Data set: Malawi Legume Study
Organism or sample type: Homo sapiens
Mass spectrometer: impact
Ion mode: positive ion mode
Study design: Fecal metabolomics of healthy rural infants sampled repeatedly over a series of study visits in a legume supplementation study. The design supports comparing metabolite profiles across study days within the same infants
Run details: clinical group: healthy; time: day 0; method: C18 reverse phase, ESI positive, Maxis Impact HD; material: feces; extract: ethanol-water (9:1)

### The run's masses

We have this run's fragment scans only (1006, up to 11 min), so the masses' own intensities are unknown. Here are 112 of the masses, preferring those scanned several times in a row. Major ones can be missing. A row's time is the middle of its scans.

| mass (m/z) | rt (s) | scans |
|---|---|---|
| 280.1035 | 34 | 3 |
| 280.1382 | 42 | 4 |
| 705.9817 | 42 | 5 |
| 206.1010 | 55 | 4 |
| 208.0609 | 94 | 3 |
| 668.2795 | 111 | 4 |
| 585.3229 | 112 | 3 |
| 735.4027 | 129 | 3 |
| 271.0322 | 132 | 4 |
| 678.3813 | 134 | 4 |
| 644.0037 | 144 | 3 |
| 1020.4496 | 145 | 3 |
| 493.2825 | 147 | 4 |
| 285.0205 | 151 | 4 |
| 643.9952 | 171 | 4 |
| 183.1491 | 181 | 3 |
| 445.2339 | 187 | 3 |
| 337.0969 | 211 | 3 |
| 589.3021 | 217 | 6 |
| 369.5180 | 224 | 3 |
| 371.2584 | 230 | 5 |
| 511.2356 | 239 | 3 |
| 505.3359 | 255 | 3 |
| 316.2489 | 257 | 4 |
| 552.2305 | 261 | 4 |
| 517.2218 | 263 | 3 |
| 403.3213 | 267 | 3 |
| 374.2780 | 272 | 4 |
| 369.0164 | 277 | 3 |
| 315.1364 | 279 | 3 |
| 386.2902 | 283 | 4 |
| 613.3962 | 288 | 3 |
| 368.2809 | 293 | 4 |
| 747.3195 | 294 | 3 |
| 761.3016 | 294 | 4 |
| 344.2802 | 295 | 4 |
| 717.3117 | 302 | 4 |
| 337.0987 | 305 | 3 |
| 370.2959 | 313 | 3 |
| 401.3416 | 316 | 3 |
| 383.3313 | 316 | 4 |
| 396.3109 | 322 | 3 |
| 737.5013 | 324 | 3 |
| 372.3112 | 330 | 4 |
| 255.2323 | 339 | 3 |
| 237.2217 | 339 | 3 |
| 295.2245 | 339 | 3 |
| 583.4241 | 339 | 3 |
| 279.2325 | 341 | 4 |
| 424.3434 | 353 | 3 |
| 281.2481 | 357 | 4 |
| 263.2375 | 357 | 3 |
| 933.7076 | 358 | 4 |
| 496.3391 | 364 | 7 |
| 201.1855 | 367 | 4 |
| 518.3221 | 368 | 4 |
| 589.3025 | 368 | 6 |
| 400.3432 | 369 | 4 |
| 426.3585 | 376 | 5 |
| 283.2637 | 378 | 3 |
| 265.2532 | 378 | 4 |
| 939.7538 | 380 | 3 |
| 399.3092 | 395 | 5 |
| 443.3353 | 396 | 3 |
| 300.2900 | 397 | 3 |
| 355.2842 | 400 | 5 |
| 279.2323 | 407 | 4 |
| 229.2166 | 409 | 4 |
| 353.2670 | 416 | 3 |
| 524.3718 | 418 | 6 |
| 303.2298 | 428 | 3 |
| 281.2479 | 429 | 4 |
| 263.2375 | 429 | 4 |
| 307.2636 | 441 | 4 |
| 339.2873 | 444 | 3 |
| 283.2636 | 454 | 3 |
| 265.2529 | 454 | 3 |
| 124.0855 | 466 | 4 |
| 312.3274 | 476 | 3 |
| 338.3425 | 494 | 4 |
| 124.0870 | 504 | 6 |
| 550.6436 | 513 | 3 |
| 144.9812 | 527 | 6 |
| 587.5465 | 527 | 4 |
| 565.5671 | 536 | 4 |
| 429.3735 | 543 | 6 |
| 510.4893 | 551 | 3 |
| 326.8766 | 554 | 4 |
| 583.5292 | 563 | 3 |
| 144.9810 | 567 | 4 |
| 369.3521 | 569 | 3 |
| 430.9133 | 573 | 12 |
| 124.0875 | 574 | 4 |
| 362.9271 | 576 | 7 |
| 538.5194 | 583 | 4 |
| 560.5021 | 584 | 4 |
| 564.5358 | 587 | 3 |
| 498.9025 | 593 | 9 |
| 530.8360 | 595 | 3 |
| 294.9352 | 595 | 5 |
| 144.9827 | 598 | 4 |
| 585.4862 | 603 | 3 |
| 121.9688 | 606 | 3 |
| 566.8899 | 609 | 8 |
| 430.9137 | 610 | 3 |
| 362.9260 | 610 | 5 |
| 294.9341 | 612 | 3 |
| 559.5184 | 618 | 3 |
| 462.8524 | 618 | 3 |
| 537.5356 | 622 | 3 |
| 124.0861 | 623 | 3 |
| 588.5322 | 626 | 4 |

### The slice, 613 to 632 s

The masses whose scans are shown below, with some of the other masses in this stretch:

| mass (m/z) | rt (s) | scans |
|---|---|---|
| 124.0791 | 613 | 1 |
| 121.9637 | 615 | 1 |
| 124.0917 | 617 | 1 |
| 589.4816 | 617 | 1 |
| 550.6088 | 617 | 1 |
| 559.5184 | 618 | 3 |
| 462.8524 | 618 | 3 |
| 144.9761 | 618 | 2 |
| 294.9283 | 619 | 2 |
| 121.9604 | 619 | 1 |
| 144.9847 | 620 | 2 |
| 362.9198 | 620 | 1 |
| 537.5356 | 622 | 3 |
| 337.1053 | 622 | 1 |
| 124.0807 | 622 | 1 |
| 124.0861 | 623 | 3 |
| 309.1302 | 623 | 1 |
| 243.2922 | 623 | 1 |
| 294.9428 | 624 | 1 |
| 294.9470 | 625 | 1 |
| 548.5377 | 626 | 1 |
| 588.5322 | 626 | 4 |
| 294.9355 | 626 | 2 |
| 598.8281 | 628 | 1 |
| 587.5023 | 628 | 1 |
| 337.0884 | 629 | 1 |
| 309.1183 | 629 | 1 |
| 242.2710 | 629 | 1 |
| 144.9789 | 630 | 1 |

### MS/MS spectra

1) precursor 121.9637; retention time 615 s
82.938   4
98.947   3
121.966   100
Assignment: Reads as inorganic or metal-containing ion.

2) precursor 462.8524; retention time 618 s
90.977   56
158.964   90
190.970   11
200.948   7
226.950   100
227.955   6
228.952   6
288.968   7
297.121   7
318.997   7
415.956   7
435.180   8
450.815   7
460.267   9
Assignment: Reads as inorganic or metal-containing ion.

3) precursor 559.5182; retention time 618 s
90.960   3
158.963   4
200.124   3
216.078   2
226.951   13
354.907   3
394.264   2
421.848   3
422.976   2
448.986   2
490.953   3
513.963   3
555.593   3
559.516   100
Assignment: Reads as inorganic or metal-containing ion.

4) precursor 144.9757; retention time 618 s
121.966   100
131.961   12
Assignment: Reads as inorganic or metal-containing ion.

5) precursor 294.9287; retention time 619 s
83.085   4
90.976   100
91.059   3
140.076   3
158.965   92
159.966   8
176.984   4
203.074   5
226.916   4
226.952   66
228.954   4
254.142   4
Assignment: Reads as inorganic or metal-containing ion.

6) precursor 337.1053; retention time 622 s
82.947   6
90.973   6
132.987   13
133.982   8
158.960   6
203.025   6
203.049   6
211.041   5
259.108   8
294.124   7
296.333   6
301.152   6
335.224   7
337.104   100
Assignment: Ion formula probably C18H18NaO5+. This scan alone may not settle the call.

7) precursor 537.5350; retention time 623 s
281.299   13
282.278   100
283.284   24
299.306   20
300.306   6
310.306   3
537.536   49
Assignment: Tentatively N-[2-(hexadecanoylamino)ethyl]hexadecanamide, CCCCCCCCCCCCCCCC(=O)NCCNC(=O)CCCCCCCCCCCCCCC or a related isomer (C34H68N2O2, [M+H]+). Likely class: Fatty Acyls. This scan alone may not settle the call.

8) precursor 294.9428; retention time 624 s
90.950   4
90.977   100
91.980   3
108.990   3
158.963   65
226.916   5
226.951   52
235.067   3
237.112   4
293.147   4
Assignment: Probably not a sample metabolite as such: salt cluster ion, C4O4F6Na3+.

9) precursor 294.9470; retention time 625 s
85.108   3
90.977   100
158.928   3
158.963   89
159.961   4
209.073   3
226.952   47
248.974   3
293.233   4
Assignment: Reads as inorganic or metal-containing ion.

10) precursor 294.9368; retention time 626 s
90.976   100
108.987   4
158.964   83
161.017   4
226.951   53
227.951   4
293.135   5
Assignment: Reads as salt cluster ion.

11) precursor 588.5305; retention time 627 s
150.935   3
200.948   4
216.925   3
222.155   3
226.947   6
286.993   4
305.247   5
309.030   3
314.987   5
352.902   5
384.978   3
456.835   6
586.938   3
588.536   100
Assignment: Reads as inorganic or metal-containing ion.

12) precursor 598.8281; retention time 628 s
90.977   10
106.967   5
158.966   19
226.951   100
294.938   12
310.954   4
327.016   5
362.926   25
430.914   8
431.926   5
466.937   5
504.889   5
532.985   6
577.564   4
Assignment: Reads as inorganic or metal-containing ion.

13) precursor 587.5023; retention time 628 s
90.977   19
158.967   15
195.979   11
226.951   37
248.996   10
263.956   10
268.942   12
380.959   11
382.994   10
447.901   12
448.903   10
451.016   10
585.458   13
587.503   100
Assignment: Reads as inorganic or metal-containing ion.

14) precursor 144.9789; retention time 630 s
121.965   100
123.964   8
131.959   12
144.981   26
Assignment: Reads as inorganic or metal-containing ion.

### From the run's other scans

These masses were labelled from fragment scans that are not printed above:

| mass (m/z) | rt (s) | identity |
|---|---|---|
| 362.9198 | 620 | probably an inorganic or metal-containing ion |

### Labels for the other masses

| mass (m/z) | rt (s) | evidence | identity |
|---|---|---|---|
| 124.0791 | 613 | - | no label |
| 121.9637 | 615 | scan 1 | probably an inorganic or metal-containing ion |
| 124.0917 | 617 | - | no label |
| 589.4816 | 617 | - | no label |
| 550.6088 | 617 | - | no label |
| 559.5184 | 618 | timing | probably [M+Na]+ of the molecule that gives 537.5356 (tentatively N-[2-(hexadecanoylamino)ethyl]hexadecanamide or an isomer), usually a lab contaminant |
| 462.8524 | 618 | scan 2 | probably an inorganic or metal-containing ion |
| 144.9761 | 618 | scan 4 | probably an inorganic or metal-containing ion |
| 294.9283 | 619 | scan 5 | probably an inorganic or metal-containing ion |
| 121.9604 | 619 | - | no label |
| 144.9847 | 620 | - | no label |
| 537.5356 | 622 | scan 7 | tentatively N-[2-(hexadecanoylamino)ethyl]hexadecanamide or an isomer, C34H68N2O2 [M+H]+, usually a lab contaminant |
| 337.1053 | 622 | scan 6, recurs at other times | tentatively C18H18NaO5+ (perhaps background, or a peak's tail) |
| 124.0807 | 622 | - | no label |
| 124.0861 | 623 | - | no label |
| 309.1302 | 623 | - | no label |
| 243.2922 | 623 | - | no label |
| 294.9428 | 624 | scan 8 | probably a salt cluster ion |
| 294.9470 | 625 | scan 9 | probably an inorganic or metal-containing ion |
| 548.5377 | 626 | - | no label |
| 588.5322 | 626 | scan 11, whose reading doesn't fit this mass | no label |
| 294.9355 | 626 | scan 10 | probably a salt cluster ion |
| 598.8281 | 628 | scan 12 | probably an inorganic or metal-containing ion |
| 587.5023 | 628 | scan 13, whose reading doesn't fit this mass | no label |
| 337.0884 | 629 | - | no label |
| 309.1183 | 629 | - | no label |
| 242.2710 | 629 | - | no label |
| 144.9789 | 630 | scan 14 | probably an inorganic or metal-containing ion |

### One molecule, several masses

- At 622 s, 2 masses probably come from one molecule, tentatively N-[2-(hexadecanoylamino)ethyl]hexadecanamide or an isomer (C34H68N2O2), usually a lab contaminant: 537.5356 [M+H]+ and 559.5184 [M+Na]+.